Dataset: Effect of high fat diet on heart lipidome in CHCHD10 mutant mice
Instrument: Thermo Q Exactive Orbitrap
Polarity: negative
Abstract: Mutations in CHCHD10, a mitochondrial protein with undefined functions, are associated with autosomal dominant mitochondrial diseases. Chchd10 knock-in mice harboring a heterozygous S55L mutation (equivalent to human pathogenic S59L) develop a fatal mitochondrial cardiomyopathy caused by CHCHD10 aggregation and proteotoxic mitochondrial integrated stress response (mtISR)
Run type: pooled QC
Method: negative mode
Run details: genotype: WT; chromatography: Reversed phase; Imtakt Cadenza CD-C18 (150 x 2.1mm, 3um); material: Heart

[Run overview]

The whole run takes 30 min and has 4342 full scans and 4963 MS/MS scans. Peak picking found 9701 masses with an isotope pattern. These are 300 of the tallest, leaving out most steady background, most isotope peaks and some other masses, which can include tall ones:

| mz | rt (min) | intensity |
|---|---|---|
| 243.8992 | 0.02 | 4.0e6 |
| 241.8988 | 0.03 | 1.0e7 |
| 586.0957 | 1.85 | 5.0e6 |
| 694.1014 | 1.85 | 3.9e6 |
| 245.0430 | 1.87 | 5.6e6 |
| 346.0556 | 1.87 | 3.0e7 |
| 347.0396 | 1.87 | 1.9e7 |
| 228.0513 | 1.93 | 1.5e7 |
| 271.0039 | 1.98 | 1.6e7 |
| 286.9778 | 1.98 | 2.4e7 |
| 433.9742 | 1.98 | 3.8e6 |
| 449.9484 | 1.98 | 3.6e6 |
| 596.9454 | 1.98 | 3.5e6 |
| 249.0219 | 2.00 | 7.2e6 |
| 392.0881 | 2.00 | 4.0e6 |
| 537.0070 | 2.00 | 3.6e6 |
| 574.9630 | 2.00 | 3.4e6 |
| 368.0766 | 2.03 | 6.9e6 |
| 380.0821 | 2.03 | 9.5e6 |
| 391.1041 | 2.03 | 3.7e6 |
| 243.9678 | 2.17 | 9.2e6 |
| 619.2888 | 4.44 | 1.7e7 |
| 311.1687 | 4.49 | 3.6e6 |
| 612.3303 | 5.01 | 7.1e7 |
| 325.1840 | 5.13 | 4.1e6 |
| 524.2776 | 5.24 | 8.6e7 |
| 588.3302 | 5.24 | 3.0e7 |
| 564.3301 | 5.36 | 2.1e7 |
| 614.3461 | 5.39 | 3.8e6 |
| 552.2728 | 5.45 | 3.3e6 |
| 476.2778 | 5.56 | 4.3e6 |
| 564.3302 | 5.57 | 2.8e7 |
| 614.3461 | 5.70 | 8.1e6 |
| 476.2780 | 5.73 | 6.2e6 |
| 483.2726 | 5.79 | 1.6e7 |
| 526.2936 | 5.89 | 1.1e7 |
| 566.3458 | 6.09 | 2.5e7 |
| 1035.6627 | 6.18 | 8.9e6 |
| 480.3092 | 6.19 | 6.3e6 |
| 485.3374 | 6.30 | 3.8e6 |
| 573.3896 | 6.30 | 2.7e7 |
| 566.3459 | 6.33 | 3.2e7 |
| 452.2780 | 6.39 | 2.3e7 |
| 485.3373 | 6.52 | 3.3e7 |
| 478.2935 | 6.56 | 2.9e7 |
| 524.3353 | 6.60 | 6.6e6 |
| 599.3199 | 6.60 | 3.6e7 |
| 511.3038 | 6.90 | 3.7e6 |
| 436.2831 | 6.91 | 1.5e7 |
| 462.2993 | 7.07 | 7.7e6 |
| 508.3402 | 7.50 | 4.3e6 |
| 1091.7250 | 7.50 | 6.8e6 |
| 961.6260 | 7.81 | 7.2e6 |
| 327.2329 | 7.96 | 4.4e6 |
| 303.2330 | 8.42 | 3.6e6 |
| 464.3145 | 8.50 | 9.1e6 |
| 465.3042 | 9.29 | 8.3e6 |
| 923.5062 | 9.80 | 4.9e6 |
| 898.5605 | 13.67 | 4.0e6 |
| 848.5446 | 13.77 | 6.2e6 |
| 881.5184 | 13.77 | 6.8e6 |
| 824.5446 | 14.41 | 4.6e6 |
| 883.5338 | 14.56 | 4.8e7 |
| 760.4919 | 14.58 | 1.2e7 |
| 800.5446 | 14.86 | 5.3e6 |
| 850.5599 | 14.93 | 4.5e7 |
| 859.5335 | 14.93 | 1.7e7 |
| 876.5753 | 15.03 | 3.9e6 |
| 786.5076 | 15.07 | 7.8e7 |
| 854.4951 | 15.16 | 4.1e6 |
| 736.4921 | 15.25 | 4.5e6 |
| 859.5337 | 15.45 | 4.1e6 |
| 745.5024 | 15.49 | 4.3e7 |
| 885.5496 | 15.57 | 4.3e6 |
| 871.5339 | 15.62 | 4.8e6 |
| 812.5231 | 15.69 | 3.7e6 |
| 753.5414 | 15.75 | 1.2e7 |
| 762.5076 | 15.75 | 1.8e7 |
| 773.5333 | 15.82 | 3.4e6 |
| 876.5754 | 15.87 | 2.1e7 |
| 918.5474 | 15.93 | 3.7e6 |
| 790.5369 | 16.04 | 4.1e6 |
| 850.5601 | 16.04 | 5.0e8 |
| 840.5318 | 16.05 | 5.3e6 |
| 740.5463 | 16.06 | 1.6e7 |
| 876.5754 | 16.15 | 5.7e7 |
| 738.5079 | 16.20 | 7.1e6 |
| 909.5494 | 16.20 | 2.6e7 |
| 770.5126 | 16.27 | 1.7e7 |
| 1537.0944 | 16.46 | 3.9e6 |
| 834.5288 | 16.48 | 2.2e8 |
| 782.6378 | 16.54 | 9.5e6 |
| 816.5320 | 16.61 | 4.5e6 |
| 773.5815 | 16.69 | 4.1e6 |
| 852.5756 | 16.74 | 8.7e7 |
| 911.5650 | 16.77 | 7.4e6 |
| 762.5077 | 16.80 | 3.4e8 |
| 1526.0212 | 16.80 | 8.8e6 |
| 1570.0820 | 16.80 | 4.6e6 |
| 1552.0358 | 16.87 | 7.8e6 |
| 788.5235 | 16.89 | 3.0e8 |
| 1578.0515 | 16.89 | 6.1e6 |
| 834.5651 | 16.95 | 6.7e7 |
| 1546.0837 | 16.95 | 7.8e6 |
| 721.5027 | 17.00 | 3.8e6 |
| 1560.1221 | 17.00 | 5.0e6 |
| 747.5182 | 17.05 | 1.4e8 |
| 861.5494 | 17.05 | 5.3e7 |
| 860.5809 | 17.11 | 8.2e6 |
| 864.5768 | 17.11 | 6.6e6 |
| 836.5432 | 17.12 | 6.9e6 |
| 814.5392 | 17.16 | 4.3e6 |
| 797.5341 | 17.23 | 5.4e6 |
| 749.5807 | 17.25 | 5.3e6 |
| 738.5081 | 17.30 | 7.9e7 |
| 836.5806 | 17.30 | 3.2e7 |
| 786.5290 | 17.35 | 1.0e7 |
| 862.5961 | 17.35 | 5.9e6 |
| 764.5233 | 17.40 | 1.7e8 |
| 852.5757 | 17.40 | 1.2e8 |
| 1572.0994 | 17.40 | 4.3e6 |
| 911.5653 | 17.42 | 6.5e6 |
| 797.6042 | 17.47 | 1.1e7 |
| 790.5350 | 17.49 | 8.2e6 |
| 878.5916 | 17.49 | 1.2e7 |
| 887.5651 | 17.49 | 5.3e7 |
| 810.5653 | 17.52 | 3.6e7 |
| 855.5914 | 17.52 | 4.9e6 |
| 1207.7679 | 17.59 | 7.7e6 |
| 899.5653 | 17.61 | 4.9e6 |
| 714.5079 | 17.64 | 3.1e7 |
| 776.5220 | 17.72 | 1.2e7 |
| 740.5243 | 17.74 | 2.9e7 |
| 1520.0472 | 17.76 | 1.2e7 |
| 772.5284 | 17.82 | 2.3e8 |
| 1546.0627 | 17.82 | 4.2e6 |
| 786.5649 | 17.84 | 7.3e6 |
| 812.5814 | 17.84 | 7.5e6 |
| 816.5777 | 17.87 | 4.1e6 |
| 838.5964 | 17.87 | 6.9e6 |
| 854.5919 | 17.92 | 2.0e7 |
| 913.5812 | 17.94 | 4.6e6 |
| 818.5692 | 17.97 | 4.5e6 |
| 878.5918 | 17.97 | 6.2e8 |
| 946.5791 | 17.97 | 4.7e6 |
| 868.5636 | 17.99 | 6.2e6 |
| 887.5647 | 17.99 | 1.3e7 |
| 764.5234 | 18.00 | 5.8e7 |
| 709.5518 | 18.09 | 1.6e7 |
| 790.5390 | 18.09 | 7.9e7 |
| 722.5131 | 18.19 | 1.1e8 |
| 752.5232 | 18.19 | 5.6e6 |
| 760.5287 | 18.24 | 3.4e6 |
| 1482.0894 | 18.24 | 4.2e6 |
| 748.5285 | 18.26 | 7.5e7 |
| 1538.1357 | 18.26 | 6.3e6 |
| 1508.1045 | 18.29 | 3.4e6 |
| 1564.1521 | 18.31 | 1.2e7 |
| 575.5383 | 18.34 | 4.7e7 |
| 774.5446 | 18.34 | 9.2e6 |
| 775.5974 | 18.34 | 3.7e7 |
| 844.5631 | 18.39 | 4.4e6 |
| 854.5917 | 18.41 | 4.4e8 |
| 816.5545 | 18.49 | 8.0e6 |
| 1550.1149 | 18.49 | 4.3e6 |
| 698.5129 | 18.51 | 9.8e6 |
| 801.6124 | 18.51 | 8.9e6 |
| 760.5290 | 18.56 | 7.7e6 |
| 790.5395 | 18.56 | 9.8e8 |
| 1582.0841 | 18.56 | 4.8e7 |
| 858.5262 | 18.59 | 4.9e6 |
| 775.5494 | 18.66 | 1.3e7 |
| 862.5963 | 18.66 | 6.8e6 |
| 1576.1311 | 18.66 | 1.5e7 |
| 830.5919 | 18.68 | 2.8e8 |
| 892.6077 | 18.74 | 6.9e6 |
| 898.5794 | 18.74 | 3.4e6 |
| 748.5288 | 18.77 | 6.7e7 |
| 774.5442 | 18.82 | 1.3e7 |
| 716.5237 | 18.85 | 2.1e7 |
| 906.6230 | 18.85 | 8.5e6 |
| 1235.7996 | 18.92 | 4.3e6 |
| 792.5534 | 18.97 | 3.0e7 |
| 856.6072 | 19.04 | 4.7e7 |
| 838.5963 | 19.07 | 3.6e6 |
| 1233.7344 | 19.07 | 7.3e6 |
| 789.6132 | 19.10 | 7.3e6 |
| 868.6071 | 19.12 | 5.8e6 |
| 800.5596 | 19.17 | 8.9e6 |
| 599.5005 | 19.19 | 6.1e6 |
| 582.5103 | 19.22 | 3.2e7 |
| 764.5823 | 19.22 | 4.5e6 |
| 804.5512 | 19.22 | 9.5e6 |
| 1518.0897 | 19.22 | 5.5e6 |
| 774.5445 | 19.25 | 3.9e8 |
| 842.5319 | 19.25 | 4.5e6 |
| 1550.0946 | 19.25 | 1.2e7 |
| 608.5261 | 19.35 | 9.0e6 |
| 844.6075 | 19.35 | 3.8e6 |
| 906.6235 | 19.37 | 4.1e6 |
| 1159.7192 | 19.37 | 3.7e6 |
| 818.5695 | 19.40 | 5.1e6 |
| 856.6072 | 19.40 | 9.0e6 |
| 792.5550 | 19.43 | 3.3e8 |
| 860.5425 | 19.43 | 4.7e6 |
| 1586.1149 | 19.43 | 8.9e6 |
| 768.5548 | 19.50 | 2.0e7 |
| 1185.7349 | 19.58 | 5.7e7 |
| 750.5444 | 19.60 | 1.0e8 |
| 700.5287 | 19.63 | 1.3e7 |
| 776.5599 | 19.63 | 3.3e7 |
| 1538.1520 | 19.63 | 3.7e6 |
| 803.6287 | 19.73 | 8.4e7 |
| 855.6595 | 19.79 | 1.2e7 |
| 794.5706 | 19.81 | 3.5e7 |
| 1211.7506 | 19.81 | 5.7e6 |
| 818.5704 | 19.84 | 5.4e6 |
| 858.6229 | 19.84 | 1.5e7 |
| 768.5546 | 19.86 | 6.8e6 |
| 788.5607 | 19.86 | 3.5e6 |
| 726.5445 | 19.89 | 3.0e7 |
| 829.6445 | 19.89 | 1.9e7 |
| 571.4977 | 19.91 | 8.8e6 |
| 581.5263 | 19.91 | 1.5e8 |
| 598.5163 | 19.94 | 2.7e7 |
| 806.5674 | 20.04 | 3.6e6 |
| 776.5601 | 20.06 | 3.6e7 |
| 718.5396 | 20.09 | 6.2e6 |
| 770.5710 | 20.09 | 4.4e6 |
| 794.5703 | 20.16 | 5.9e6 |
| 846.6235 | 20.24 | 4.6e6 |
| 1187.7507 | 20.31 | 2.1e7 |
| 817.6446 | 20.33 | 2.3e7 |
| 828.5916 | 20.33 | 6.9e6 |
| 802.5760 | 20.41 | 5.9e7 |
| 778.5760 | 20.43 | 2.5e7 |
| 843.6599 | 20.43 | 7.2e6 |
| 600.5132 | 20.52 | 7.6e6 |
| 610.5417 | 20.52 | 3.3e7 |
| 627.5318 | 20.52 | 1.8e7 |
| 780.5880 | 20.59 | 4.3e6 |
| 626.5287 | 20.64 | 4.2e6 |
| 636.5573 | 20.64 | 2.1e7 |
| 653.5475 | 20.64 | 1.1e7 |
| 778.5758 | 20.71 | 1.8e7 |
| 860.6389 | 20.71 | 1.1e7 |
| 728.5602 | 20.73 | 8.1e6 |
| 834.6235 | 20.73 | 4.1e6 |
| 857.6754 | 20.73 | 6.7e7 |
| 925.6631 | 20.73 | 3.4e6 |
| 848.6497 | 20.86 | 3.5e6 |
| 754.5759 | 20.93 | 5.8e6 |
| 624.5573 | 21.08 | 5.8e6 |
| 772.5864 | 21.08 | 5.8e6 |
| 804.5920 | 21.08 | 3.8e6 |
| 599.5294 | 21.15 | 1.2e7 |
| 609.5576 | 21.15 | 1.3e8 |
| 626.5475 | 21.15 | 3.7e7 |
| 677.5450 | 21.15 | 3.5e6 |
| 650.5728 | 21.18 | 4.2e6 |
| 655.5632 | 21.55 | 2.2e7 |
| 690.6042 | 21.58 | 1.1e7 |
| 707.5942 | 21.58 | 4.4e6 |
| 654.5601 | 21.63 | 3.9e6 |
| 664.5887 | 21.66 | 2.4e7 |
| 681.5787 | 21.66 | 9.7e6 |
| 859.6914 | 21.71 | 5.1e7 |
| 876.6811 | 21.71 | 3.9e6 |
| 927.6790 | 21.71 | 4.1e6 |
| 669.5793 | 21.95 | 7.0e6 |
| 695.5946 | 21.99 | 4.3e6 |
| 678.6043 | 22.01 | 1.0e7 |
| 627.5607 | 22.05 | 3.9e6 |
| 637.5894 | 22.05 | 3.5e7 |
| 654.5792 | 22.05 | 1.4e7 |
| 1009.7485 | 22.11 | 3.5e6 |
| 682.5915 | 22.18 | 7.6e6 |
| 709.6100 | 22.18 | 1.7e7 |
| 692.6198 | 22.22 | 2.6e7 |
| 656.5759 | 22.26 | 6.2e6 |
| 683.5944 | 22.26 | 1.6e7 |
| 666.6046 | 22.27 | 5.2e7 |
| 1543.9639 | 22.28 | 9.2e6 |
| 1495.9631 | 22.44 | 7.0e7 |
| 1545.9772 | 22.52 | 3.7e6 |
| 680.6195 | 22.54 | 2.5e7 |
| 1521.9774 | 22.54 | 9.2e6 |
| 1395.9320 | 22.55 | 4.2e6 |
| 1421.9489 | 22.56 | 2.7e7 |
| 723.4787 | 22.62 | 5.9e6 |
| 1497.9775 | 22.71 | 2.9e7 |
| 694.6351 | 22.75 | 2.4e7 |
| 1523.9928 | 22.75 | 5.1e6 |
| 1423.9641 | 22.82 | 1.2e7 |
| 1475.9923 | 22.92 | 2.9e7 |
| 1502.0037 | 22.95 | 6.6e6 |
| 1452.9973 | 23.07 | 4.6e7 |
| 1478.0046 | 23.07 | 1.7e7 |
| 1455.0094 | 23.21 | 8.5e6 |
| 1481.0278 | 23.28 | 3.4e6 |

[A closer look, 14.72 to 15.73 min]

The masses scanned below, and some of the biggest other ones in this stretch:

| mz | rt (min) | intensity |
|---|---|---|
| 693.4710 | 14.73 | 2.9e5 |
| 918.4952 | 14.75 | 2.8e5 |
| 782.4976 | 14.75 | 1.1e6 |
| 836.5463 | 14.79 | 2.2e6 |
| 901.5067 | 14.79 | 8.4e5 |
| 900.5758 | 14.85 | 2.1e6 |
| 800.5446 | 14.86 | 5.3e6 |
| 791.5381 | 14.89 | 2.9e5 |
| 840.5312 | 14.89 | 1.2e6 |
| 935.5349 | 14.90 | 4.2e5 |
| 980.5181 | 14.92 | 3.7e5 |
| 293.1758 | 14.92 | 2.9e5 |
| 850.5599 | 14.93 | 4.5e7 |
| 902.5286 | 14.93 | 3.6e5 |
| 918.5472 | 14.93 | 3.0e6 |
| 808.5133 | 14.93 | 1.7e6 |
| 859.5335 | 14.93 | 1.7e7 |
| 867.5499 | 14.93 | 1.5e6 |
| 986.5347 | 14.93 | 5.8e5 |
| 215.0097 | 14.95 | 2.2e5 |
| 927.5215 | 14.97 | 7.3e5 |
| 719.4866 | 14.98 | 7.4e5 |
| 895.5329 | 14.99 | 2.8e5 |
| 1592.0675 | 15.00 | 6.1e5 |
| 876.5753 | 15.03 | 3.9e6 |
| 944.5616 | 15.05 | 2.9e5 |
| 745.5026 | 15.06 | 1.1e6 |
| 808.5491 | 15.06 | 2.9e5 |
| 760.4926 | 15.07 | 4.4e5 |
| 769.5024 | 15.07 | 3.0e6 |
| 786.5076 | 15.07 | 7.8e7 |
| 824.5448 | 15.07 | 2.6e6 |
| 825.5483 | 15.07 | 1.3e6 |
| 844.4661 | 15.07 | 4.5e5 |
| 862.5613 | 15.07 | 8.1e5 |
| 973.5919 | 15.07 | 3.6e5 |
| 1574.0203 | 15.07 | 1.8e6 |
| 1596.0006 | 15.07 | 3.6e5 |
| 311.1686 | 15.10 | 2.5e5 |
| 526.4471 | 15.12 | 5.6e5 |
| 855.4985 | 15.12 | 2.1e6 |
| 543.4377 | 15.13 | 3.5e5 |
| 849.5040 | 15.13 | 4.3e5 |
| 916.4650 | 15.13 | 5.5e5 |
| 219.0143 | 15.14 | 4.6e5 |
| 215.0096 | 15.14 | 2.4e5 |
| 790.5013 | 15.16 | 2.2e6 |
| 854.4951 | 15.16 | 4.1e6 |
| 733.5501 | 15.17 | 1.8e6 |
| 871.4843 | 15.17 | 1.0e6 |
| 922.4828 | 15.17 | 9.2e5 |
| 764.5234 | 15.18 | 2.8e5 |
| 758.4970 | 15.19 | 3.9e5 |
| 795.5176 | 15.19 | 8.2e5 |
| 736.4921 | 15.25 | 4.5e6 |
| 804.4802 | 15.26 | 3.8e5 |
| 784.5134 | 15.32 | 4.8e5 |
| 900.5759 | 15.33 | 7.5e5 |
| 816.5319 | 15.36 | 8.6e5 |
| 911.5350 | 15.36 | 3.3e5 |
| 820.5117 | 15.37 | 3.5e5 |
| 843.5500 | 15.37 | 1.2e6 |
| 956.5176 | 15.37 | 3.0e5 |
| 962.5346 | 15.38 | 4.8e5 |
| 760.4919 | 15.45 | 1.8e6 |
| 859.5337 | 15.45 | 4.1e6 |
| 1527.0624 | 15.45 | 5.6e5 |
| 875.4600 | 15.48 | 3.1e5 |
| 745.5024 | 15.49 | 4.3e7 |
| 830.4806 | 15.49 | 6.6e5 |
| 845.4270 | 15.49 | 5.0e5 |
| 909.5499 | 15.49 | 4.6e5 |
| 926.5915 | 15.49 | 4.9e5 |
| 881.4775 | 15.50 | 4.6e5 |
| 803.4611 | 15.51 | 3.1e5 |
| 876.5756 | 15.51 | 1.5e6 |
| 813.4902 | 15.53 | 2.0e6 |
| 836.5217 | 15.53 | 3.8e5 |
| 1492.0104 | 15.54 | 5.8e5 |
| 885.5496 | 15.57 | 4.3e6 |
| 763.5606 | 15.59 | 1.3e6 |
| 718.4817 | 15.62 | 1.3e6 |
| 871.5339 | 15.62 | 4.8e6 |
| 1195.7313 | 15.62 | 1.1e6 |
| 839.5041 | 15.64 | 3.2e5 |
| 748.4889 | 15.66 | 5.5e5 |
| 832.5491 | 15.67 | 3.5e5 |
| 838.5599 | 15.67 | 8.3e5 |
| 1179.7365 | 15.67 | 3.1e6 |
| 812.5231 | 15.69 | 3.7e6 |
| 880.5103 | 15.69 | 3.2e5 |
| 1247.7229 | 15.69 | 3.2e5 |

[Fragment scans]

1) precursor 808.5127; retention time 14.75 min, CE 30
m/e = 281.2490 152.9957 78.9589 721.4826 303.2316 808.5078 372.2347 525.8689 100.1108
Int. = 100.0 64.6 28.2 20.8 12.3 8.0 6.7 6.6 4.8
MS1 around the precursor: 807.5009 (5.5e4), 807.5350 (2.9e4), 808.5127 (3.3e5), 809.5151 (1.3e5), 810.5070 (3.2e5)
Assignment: The fragments point to phosphatidylserine: PS 18:1_20:4, C44H76NO10P, [M-H]-.
Peaks:
- 808.5078 = C44H75NO10P- (precursor)
- 721.4826 = C41H70O8P- (C3H5NO2 lost)
- 281.2490 = C18H33O2-
- 152.9957 = C3H6O5P-
- 78.9589 = O3P-

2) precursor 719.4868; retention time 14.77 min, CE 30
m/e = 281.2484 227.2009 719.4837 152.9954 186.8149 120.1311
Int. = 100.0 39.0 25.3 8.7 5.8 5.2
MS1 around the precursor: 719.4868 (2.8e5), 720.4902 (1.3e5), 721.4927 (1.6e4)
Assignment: PG 14:0_18:1, C38H73O10P, [M-H]-; phosphatidylglycerol (or its isomer BMP) by its class-specific fragments. Double-bond positions are not determined.
Peaks:
- 719.4837 = C38H72O10P- (precursor)
- 281.2484 = C18H33O2-
- 227.2009 = C14H27O2-
- 152.9954 = C3H6O5P-

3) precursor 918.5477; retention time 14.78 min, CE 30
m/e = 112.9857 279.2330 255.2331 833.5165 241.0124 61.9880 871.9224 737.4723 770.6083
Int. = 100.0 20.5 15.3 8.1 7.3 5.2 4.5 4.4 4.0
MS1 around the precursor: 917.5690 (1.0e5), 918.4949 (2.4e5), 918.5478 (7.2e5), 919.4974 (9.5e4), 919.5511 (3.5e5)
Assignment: The ion is C48H82NNaO12P-. This ion alone may not settle the call. Confidence 0.96.
Peaks:
- 737.4723 = C39H71NaO9P- (C9H11NO3 lost)
- 279.2330 = C18H31O2-
- 255.2331 = C16H31O2-
- 112.9857 = C2H2NaO4-

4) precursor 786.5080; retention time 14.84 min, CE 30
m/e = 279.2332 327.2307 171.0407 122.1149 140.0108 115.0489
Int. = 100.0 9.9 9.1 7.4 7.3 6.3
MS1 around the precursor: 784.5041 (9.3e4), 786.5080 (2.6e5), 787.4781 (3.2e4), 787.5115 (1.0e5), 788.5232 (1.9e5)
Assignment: Likely formula C45H74NO8P ([M-H]-, ion C45H73NO8P-). Confidence 0.98. Likely class: Glycerophospholipids.
Peaks:
- 327.2307 = C15H36O5P-
- 279.2332 = C18H31O2-
- 140.0108 = C2H7NO4P-

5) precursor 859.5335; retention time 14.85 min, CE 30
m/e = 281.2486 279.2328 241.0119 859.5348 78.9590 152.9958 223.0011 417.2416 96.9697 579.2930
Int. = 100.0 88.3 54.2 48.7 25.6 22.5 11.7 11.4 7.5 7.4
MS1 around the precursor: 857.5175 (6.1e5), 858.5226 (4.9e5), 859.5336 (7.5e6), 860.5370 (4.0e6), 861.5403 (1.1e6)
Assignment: phosphatidylinositol; PI 18:1_18:2; C45H81O13P; [M-H]-.
Peaks:
- 859.5348 = C45H80O13P- (precursor)
- 579.2930 = C27H48O11P-
- 417.2416 = C21H38O6P-
- 281.2486 = C18H33O2-
- 279.2328 = C18H31O2-
- 241.0119 = C6H10O8P-
- 223.0011 = C6H8O7P-
- 152.9958 = C3H6O5P-
- 96.9697 = H2O4P-
- 78.9590 = O3P-

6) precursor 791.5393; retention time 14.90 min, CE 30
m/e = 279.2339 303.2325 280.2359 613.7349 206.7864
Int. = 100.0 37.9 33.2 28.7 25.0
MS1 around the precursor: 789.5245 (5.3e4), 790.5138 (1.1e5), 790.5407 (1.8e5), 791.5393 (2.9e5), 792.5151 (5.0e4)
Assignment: Best ion formula, uncertain: C45H77NO8P-. The selected precursor is its M+1 isotope peak. Confidence 0.68.

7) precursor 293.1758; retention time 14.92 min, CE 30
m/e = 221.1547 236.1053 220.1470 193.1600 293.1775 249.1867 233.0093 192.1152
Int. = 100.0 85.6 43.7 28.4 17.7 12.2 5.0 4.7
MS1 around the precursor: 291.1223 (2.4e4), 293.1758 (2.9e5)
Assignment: [M-H]- of C17H26O4; probably CC(C)(C)C1=CC(O)(CCC(=O)O)C=C(C(C)(C)C)C1=O or a near isomer. Confidence 0.82. Likely class: Prenol lipids.
Possible structures for C17H26O4 [M-H]- (probability):
- CC(C)(C)C1=CC(O)(CCC(=O)O)C=C(C(C)(C)C)C1=O: 0.44
- not listed: 0.56
Peaks:
- 293.1775 = C17H25O4- (precursor)
- 249.1867 = C16H25O2- (CO2 lost)
- 236.1053 = C13H16O4-•
- 221.1547 = C14H21O2- (C3H4O2 lost)
- 220.1470 = C14H20O2-•
- 193.1600 = C13H21O- (C4H4O3 lost)

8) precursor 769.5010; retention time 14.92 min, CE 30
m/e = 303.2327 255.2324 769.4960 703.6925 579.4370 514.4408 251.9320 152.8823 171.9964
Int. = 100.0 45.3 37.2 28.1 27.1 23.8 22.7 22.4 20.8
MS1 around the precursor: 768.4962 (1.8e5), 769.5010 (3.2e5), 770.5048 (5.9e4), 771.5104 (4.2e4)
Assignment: Likely formula C42H75O10P ([M-H]-, ion C42H74O10P-). Confidence 0.91. Likely class: Glycerophospholipids. A better scan would help confirm this.
Peaks:
- 769.4960 = C42H74O10P- (precursor)
- 303.2327 = C20H31O2-
- 255.2324 = C16H31O2-

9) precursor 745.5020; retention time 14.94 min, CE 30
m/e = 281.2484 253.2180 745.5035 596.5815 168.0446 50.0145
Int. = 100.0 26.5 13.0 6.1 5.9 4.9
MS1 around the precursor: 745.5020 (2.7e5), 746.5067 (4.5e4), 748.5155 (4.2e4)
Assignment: Likely formula C40H75O10P ([M-H]-, ion C40H74O10P-). Confidence 0.81. Likely class: Glycerophospholipids.
Peaks:
- 745.5035 = C40H74O10P- (precursor)
- 281.2484 = C18H33O2-
- 253.2180 = C16H29O2-

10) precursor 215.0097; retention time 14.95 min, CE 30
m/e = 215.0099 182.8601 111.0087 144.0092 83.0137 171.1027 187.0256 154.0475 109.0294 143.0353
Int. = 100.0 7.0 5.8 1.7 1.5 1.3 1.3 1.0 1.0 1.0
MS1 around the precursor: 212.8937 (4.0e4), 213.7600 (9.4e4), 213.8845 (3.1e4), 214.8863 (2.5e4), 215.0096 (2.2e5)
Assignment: Best ion formula, uncertain: C10H3N2O4-.

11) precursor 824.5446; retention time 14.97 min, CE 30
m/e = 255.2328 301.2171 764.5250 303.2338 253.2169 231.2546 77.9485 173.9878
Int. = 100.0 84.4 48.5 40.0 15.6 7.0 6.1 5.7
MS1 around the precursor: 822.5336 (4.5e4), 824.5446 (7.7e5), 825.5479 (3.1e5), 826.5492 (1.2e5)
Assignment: The fragments point to phosphatidylcholine: PC 16:0_20:5, C44H78NO8P, [M+HCOO]-. Double-bond positions are not determined.
Peaks:
- 764.5250 = C43H75NO8P- (C2H4O2 lost)
- 303.2338 = C20H31O2-
- 301.2171 = C20H29O2-
- 255.2328 = C16H31O2-
- 253.2169 = C16H29O2-

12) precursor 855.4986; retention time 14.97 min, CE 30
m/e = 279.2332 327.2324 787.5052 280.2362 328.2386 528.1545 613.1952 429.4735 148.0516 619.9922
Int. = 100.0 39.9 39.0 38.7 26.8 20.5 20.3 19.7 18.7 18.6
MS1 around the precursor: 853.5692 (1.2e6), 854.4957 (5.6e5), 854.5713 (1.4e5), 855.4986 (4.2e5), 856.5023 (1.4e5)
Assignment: Best ion formula, uncertain: C43H77NaO13P-. This ion alone may not settle the call.

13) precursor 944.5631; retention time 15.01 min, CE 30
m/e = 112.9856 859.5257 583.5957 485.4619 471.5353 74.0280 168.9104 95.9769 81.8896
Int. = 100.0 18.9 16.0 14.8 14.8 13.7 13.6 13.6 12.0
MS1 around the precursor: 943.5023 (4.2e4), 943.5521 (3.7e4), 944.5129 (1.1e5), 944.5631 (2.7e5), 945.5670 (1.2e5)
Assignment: Best ion formula, uncertain: C50H84NNaO12P-. This ion alone may not settle the call. Confidence 0.63.
Peaks:
- 112.9856 = C2H2NaO4-

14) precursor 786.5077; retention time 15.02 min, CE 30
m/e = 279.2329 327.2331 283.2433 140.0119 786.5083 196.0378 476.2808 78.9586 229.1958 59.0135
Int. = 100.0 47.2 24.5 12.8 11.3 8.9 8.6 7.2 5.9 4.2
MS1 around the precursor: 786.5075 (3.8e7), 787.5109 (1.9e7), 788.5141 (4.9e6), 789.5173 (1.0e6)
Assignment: phosphatidylethanolamine; PE 18:2_22:6; C45H74NO8P; [M-H]-.
Peaks:
- 786.5083 = C45H73NO8P- (precursor)
- 476.2808 = C30H38NO4-
- 327.2331 = C22H31O2-
- 283.2433 = C21H31-
- 279.2329 = C18H31O2-
- 229.1958 = C17H25-
- 196.0378 = C5H11NO5P-
- 140.0119 = C2H7NO4P-
- 78.9586 = O3P-
- 59.0135 = C2H3O2-

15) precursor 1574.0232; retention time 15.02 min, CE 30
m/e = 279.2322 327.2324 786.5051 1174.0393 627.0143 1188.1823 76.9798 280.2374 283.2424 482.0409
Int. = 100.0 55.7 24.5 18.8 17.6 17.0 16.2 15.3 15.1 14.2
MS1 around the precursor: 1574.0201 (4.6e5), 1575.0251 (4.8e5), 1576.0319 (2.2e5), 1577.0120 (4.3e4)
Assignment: Elutes with scan 14, and the two masses fit one molecule, C45H74NO8P, as [M-H]- there and [2M-H]- here. [2M-H]- of PE 40:8, C45H74NO8P. This ion alone may not settle the call. Confidence 0.93.
Peaks:
- 482.0409 = C19H18NO10P2-
- 327.2324 = C22H31O2-
- 283.2424 = C21H31-
- 279.2322 = C18H31O2-

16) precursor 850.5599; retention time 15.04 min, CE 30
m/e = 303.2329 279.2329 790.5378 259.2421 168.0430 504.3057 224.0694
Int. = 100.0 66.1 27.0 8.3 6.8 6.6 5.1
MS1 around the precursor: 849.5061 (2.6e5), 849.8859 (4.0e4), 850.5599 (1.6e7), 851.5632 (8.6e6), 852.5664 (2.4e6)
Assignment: Lipid: PC 18:2_20:4 (C46H80NO8P, [M+HCOO]-). Chain lengths come from the fragments; sn-positions and double-bond positions are open.
Peaks:
- 790.5378 = C45H77NO8P- (C2H4O2 lost)
- 303.2329 = C20H31O2-
- 279.2329 = C18H31O2-
- 259.2421 = C19H31-
- 224.0694 = C7H15NO5P-
- 168.0430 = C4H11NO4P-

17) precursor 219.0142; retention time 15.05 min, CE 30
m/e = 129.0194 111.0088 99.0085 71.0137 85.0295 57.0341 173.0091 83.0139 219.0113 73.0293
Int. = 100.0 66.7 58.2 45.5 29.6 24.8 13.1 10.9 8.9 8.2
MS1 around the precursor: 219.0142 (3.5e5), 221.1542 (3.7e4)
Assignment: The ion is C7H7O8-. Confidence 0.99.
Peaks:
- 173.0091 = C6H5O6- (CH2O2 lost)
- 129.0194 = C5H5O4- (C2H2O4 lost)
- 111.0088 = C5H3O3- (C2H4O5 lost)
- 99.0085 = C4H3O3- (C3H4O5 lost)
- 85.0295 = C4H5O2- (C3H2O6 lost)
- 83.0139 = C4H3O2- (C3H4O6 lost)
- 73.0293 = C3H5O2- (C4H2O6 lost)
- 71.0137 = C3H3O2- (C4H4O6 lost)
- 57.0341 = C3H5O- (C4H2O7 lost)

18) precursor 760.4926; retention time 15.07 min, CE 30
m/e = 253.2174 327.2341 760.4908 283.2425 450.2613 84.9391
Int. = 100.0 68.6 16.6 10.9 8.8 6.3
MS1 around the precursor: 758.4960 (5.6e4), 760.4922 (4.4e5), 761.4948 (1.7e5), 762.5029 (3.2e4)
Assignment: Likely formula C43H72NO8P ([M-H]-, ion C43H71NO8P-). Confidence 0.99. Likely class: Glycerophospholipids.
Peaks:
- 760.4908 = C43H71NO8P- (precursor)
- 450.2613 = C21H41NO7P-
- 283.2425 = C21H31-
- 253.2174 = C16H29O2-

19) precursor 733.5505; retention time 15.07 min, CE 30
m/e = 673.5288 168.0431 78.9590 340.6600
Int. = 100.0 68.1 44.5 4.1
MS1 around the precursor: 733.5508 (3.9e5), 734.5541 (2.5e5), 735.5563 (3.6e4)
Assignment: Lipid: SM 33:1;O2 (C38H77N2O6P, [M+HCOO]-).
Peaks:
- 673.5288 = C37H74N2O6P- (C2H4O2 lost)
- 168.0431 = C4H11NO4P-
- 78.9590 = O3P-

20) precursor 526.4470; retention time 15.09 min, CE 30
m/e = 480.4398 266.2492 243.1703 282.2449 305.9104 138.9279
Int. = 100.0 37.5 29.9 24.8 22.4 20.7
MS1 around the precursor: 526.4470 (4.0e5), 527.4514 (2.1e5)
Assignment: Best ion formula, uncertain: C31H60NO5-.

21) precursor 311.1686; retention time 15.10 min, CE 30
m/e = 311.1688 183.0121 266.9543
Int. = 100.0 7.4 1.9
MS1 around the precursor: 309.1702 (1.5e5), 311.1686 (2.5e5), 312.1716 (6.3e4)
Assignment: [M-H]- of C17H28O3S; probably C11-LAS, CCCCCCC(CCCC)c1ccc(S(=O)(=O)O)cc1 or a near isomer. A better scan would help confirm this. Confidence 0.73.
Possible structures for C17H28O3S [M-H]- (probability):
- C11-LAS, CCCCCCC(CCCC)c1ccc(S(=O)(=O)O)cc1: 0.25
- 4-undecan-3-ylbenzenesulfonic acid, CCCCCCCCC(CC)c1ccc(S(=O)(=O)O)cc1: 0.12
- 4-undecylbenzenesulfonic acid, CCCCCCCCCCCc1ccc(S(=O)(=O)O)cc1: 0.05
- not listed: 0.58
Peaks:
- 311.1688 = C17H27O3S- (precursor)
- 183.0121 = C8H7O3S- (C9H20 lost)

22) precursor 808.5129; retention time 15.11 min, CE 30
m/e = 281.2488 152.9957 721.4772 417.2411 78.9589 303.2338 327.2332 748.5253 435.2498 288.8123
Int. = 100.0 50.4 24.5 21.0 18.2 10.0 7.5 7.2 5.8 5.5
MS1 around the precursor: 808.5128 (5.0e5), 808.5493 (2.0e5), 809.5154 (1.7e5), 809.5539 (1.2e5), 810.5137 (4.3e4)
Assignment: Level 3: PS 18:1_20:4 | C44H76NO10P | [M-H]-.
Peaks:
- 417.2411 = C21H38O6P-
- 327.2332 = C22H31O2-
- 303.2338 = C20H31O2-
- 281.2488 = C18H33O2-
- 152.9957 = C3H6O5P-
- 78.9589 = O3P-

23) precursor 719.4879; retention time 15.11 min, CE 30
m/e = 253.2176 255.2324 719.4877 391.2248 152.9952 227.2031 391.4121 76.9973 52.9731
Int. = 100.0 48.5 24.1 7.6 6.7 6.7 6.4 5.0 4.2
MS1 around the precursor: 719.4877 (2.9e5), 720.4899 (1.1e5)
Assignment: PG 16:0_16:1, C38H73O10P, [M-H]-; phosphatidylglycerol (or its isomer BMP) by its class-specific fragments. Double-bond positions are not determined.
Peaks:
- 719.4877 = C38H72O10P- (precursor)
- 391.2248 = C19H36O6P-
- 255.2324 = C16H31O2-
- 253.2176 = C16H29O2-
- 152.9952 = C3H6O5P-

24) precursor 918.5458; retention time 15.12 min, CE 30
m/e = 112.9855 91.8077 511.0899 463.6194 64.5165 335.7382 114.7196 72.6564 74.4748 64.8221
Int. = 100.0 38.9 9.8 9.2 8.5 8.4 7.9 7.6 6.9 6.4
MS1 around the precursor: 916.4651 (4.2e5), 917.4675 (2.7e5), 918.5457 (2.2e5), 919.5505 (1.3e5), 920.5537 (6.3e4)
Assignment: Comes out with scan 16, and the two masses fit one molecule, C46H80NO8P, as [M+HCOO]- there and [M+HCOO+HCOONa]- here. That would make the ion C48H82NNaO12P-.
Peaks:
- 112.9855 = C2H2NaO4-

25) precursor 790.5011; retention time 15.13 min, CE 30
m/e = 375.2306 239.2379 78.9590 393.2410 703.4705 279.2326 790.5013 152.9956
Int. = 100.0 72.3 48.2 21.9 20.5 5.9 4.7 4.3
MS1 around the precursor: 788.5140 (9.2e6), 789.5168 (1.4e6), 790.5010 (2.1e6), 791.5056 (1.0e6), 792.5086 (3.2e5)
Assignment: A weak lead: PS O-38:7, C44H74NO9P, [M-H]-. Confidence 0.62.
Peaks:
- 790.5013 = C44H73NO9P- (precursor)
- 703.4705 = C41H68O7P- (C3H5NO2 lost)
- 393.2410 = C19H38O6P-
- 375.2306 = C19H36O5P-
- 279.2326 = C18H31O2-
- 239.2379 = C16H31O-
- 152.9956 = C3H6O5P-
- 78.9590 = O3P-

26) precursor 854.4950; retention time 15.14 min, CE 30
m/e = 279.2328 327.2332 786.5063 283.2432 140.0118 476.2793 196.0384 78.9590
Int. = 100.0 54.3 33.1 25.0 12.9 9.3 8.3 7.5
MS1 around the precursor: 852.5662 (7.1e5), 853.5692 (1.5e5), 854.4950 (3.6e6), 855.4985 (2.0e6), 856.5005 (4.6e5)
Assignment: [M-H+HCOONa]- of PE 40:8, C45H74NO8P. This ion alone may not settle the call. Confidence 0.93.
Peaks:
- 327.2332 = C22H31O2-
- 283.2432 = C21H31-
- 279.2328 = C18H31O2-
- 78.9590 = O3P-

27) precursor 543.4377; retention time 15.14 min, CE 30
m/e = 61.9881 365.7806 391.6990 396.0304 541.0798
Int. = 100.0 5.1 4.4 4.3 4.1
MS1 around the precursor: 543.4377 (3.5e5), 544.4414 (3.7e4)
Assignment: Ranked ion formulas (unconfirmed): C30H59N2O6- 0.26. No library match.

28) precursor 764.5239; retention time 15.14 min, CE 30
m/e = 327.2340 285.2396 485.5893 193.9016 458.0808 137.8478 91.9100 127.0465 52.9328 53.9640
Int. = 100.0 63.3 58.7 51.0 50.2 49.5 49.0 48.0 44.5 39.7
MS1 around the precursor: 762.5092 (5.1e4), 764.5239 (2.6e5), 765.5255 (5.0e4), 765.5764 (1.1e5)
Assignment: Best ion formula, uncertain: C43H75NO8P-. This ion alone may not settle the call. Much of the strong signal is not assigned to this ion.

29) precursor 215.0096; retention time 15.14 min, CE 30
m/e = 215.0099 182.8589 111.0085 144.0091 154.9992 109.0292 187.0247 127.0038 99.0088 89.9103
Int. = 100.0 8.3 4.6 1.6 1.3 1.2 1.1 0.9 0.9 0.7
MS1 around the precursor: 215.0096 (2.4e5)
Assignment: Best ion formula, uncertain: C10H3N2O4-.

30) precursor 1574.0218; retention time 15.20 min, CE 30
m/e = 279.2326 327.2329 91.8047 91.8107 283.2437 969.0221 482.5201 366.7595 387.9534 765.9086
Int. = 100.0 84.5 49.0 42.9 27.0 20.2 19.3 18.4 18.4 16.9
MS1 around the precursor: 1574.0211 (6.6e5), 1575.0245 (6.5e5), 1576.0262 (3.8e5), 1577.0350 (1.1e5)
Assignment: Elutes with scan 14, and together they fit one molecule, C45H74NO8P, as [M-H]- there and [2M-H]- here. That would make the ion C90H147N2O16P2-.

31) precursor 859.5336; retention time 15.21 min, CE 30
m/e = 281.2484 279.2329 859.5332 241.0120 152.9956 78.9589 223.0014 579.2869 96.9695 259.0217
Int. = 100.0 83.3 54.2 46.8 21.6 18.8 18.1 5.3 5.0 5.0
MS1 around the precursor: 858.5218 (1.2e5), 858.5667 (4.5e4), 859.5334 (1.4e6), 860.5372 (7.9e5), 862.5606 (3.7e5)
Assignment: Level 3: PI 18:1_18:2 | C45H81O13P | [M-H]-.
Peaks:
- 859.5332 = C45H80O13P- (precursor)
- 281.2484 = C18H33O2-
- 279.2329 = C18H31O2-
- 259.0217 = C6H12O9P-
- 241.0120 = C6H10O8P-
- 223.0014 = C6H8O7P-
- 152.9956 = C3H6O5P-
- 96.9695 = H2O4P-
- 78.9589 = O3P-

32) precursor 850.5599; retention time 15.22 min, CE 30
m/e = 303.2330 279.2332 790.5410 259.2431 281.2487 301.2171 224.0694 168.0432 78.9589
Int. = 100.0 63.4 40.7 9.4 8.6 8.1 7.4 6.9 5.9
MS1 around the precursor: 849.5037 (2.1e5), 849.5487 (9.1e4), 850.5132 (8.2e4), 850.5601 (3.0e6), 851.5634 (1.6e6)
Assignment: [M+HCOO]- of PC 18:2_20:4, C46H80NO8P (rule-based lipid annotation).
Peaks:
- 790.5410 = C45H77NO8P- (C2H4O2 lost)
- 303.2330 = C20H31O2-
- 301.2171 = C20H29O2-
- 281.2487 = C18H33O2-
- 279.2332 = C18H31O2-
- 259.2431 = C19H31-
- 224.0694 = C7H15NO5P-
- 168.0432 = C4H11NO4P-
- 78.9589 = O3P-

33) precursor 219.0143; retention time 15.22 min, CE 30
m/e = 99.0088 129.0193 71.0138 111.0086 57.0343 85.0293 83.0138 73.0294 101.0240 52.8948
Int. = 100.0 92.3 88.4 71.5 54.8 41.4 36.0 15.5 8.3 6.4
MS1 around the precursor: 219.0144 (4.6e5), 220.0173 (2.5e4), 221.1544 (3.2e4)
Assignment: The ion is C7H7O8-. Confidence 0.99.
Peaks:
- 129.0193 = C5H5O4- (C2H2O4 lost)
- 111.0086 = C5H3O3- (C2H4O5 lost)
- 101.0240 = C4H5O3- (C3H2O5 lost)
- 99.0088 = C4H3O3- (C3H4O5 lost)
- 85.0293 = C4H5O2- (C3H2O6 lost)
- 83.0138 = C4H3O2- (C3H4O6 lost)
- 73.0294 = C3H5O2- (C4H2O6 lost)
- 71.0138 = C3H3O2- (C4H4O6 lost)
- 57.0343 = C3H5O- (C4H2O7 lost)

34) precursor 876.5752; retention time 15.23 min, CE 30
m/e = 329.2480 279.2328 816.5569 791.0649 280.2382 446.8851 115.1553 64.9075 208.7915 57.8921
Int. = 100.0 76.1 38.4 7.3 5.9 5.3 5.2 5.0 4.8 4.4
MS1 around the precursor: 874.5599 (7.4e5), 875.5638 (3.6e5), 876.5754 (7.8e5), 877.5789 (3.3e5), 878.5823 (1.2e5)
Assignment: phosphatidylcholine; PC 18:2_22:5; C48H82NO8P; [M+HCOO]-. Double-bond positions are not determined.
Peaks:
- 816.5569 = C47H79NO8P- (C2H4O2 lost)
- 329.2480 = C22H33O2-
- 279.2328 = C18H31O2-

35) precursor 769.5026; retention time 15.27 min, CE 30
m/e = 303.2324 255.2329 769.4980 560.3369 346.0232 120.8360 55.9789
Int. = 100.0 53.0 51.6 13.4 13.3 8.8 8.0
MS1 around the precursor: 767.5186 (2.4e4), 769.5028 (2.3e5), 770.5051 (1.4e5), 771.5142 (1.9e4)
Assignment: Best ion formula, uncertain: C42H74O10P-.
Peaks:
- 769.4980 = C42H74O10P- (precursor)
- 303.2324 = C20H31O2-
- 255.2329 = C16H31O2-

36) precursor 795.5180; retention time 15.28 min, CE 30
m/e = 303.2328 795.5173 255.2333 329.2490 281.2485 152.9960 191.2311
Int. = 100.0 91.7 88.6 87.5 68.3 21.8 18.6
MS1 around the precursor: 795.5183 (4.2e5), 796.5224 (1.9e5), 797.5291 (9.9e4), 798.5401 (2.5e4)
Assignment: [M-H]- of PG 38:5, C44H77O10P (rule-based lipid annotation). Sum composition; the individual chains are not resolved.
Peaks:
- 795.5173 = C44H76O10P- (precursor)
- 329.2490 = C22H33O2-
- 303.2328 = C20H31O2-
- 281.2485 = C18H33O2-
- 255.2333 = C16H31O2-
- 152.9960 = C3H6O5P-

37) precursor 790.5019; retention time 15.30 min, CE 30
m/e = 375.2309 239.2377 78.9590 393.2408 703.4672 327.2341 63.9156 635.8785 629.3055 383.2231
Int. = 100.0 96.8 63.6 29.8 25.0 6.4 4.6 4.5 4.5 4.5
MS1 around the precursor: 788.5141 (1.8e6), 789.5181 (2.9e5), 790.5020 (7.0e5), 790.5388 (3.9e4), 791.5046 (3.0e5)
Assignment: A weak lead: PS O-38:7, C44H74NO9P, [M-H]-. Confidence 0.61.
Peaks:
- 393.2408 = C19H38O6P-
- 383.2231 = C24H31O4-
- 375.2309 = C19H36O5P-
- 239.2377 = C16H31O-
- 78.9590 = O3P-

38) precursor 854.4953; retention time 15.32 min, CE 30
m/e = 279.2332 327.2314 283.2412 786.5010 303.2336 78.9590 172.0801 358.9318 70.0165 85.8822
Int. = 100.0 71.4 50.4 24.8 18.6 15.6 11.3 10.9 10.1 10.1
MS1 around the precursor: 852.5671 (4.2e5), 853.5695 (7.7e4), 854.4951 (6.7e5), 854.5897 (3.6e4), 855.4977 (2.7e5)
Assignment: [M-H+HCOONa]- of PE 40:8, C45H74NO8P. This ion alone may not settle the call. Confidence 0.92.
Peaks:
- 303.2336 = C20H31O2-
- 279.2332 = C18H31O2-
- 78.9590 = O3P-

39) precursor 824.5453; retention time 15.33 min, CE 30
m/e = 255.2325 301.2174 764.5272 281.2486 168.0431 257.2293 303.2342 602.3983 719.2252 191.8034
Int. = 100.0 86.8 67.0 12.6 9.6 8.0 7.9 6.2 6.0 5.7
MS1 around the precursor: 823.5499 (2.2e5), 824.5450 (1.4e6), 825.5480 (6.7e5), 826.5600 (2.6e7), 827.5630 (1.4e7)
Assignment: phosphatidylcholine; PC 16:0_20:5; C44H78NO8P; [M+HCOO]-.
Peaks:
- 602.3983 = C35H57NO5P-
- 301.2174 = C20H29O2-
- 281.2486 = C18H33O2-
- 255.2325 = C16H31O2-
- 168.0431 = C4H11NO4P-

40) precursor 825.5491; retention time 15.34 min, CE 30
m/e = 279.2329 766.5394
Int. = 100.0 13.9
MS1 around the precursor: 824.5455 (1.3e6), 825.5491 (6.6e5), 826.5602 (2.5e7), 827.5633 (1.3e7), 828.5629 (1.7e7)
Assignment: Probably PC 36:5, C44H78NO8P, as [M+HCOO]-. The selected precursor is its M+1 isotope peak. Confidence 0.84.

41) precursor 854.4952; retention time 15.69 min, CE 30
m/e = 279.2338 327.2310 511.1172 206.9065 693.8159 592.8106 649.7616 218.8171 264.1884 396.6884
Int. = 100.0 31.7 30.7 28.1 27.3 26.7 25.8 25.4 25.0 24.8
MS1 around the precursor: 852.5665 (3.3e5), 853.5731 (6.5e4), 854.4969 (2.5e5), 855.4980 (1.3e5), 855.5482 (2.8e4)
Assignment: Best ion formula, uncertain: C46H74NNaO10P-. This ion alone may not settle the call. Much of the strong signal is not assigned to this ion.

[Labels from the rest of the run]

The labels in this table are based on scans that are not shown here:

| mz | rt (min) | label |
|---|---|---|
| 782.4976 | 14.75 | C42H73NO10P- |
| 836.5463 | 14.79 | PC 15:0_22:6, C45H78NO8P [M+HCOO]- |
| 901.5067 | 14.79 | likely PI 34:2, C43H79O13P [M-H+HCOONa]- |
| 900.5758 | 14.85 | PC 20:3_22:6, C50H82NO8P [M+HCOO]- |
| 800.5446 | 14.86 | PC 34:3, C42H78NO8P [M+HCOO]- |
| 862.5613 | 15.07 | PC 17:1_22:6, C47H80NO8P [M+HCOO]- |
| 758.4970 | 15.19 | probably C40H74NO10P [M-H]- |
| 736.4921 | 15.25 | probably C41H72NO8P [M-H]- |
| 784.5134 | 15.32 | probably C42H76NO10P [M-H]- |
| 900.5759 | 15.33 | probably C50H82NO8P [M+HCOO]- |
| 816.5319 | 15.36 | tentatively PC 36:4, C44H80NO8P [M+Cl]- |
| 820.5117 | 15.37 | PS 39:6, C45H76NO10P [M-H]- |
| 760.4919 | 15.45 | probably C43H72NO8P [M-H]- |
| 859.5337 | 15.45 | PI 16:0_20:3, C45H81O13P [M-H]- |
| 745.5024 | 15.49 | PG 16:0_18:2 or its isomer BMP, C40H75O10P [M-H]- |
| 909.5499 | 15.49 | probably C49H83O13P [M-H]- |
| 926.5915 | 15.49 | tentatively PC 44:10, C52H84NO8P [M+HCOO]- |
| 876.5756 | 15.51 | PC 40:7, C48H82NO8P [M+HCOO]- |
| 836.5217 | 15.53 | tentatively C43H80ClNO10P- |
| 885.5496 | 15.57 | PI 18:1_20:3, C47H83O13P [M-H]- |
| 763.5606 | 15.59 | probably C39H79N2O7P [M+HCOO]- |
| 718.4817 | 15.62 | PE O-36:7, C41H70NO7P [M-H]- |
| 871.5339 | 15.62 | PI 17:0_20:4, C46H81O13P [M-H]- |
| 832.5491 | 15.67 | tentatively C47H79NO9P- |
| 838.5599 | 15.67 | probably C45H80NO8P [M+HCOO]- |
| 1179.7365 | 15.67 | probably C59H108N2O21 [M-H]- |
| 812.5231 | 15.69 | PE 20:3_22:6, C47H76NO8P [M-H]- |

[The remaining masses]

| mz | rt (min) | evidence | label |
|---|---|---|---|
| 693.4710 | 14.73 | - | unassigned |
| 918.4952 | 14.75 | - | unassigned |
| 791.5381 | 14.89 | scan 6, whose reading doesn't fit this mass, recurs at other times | unassigned (perhaps background, or a peak's tail) |
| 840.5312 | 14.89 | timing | probably [M+Cl]- of the molecule that gives 850.5599 (PC 18:2_20:4) |
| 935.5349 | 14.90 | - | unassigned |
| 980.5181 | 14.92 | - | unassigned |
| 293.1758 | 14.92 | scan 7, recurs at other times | likely CC(C)(C)C1=CC(O)(CCC(=O)O)C=C(C(C)(C)C)C1=O or an isomer, C17H26O4 [M-H]-, usually a lab contaminant (perhaps background, or a peak's tail) |
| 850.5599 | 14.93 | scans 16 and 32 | PC 18:2_20:4, C46H80NO8P [M+HCOO]- |
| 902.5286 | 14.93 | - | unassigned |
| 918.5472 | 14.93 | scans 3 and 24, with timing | probably [M+HCOO+HCOONa]- of the molecule that gives 850.5599 (PC 18:2_20:4) |
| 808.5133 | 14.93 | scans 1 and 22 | PS 18:1_20:4, C44H76NO10P [M-H]- |
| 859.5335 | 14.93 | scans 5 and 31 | PI 18:1_18:2, C45H81O13P [M-H]- |
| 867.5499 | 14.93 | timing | probably [M+NO3]- of the molecule that gives 850.5599 (PC 18:2_20:4) |
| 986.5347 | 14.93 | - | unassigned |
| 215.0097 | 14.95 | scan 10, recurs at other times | tentatively C10H3N2O4- (perhaps background, or a peak's tail) |
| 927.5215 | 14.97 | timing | probably [M-H+HCOONa]- of the molecule that gives 859.5335 (PI 18:1_18:2) |
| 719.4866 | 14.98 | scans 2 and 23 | PG 14:0_18:1 or its isomer BMP, C38H73O10P [M-H]- |
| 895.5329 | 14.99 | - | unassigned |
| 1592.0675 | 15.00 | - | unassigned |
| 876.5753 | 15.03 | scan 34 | PC 18:2_22:5, C48H82NO8P [M+HCOO]- |
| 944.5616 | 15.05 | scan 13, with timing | probably [M+HCOO+HCOONa]- of the molecule that gives 876.5753 (PC 18:2_22:5) |
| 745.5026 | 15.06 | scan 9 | probably C40H75O10P [M-H]- |
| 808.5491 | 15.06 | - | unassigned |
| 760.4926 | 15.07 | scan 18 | probably C43H72NO8P [M-H]- |
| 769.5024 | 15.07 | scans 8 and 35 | probably C42H75O10P [M-H]- |
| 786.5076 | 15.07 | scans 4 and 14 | PE 18:2_22:6, C45H74NO8P [M-H]- |
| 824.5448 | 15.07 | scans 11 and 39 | PC 16:0_20:5, C44H78NO8P [M+HCOO]- |
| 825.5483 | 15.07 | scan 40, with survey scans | probably an isotope peak of 824.5448 |
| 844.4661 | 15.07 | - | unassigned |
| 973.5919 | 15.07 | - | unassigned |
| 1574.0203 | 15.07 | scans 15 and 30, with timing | probably [2M-H]- of the molecule that gives 786.5076 (PE 18:2_22:6) |
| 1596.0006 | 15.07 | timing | probably [2M+Na-2H]- of the molecule that gives 786.5076 (PE 18:2_22:6) |
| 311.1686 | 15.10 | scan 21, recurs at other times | likely C11-LAS or an isomer, C17H28O3S [M-H]-, usually a lab contaminant (perhaps background, or a peak's tail) |
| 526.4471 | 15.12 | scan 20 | tentatively C31H60NO5- |
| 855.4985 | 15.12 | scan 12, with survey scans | probably an isotope peak of 854.4951, and not the ion that its scan alone suggests |
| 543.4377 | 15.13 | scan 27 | unassigned |
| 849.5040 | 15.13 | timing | probably [M+NO3]- of the molecule that gives 786.5076 (PE 18:2_22:6) |
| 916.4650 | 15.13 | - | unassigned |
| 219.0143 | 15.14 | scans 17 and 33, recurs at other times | C7H7O8- (perhaps background, or a peak's tail) |
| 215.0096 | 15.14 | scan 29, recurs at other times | tentatively C10H3N2O4- (perhaps background, or a peak's tail) |
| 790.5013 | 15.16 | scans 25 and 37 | tentatively PS O-38:7, C44H74NO9P [M-H]- |
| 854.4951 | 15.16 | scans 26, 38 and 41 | likely PE 40:8, C45H74NO8P [M-H+HCOONa]- |
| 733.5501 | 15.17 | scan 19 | SM 33:1;O2, C38H77N2O6P [M+HCOO]- |
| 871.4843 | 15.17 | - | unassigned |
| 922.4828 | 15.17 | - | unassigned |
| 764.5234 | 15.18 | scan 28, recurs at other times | tentatively C43H75NO8P- (the spectrum may be mixed) (perhaps background, or a peak's tail) |
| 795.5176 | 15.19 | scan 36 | PG 38:5 or its isomer BMP, C44H77O10P [M-H]- |
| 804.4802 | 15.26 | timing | probably [M-H+HCOONa]- of the molecule that gives 736.4921 (C41H72NO8P) |
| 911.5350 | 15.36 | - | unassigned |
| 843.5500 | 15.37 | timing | probably [M+NO3]- of the molecule that gives 816.5319 (tentatively PC 36:4) |
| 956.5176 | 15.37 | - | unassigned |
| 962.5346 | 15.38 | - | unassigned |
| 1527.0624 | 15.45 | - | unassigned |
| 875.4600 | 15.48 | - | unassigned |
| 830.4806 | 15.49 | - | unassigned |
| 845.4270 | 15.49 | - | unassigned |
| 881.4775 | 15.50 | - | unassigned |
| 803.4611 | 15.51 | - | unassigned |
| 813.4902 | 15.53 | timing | probably [M-H+HCOONa]- of the molecule that gives 745.5024 (PG 16:0_18:2 or its isomer BMP) |
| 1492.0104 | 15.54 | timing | probably [2M-H]- of the molecule that gives 745.5024 (PG 16:0_18:2 or its isomer BMP) |
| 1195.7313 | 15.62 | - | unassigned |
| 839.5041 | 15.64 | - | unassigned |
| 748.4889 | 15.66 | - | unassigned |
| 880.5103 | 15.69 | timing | probably [M-H+HCOONa]- of the molecule that gives 812.5231 (PE 20:3_22:6) |
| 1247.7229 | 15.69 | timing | probably [M-H+HCOONa]- of the molecule that gives 1179.7365 (C59H108N2O21) |

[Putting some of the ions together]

- At 14.93 min, 4 masses probably come from one molecule, PC 18:2_20:4 (C46H80NO8P): 850.5599 [M+HCOO]-, 840.5312 [M+Cl]-, 867.5499 [M+NO3]- and 918.5472 [M+HCOO+HCOONa]-.
- At 14.93 min, 2 masses probably come from one molecule, PI 18:1_18:2 (C45H81O13P): 859.5335 [M-H]- and 927.5215 [M-H+HCOONa]-.
- At 15.03 min, 2 masses probably come from one molecule, PC 18:2_22:5 (C48H82NO8P): 876.5753 [M+HCOO]- and 944.5616 [M+HCOO+HCOONa]-.
- At 15.07 min, 4 masses probably come from one molecule, PE 18:2_22:6 (C45H74NO8P): 786.5076 [M-H]-, 849.5040 [M+NO3]-, 1574.0203 [2M-H]- and 1596.0006 [2M+Na-2H]-.
- At 15.25 min, 2 masses probably come from one molecule, C41H72NO8P: 736.4921 [M-H]- and 804.4802 [M-H+HCOONa]-.
- At 15.36 min, 2 masses probably come from one molecule, tentatively PC 36:4 (C44H80NO8P): 816.5319 [M+Cl]- and 843.5500 [M+NO3]-.
- At 15.49 min, 3 masses probably come from one molecule, PG 16:0_18:2 or its isomer BMP (C40H75O10P): 745.5024 [M-H]-, 813.4902 [M-H+HCOONa]- and 1492.0104 [2M-H]-.
- At 15.67 min, 2 masses probably come from one molecule, C59H108N2O21: 1179.7365 [M-H]- and 1247.7229 [M-H+HCOONa]-.
- At 15.69 min, 2 masses probably come from one molecule, PE 20:3_22:6 (C47H76NO8P): 812.5231 [M-H]- and 880.5103 [M-H+HCOONa]-.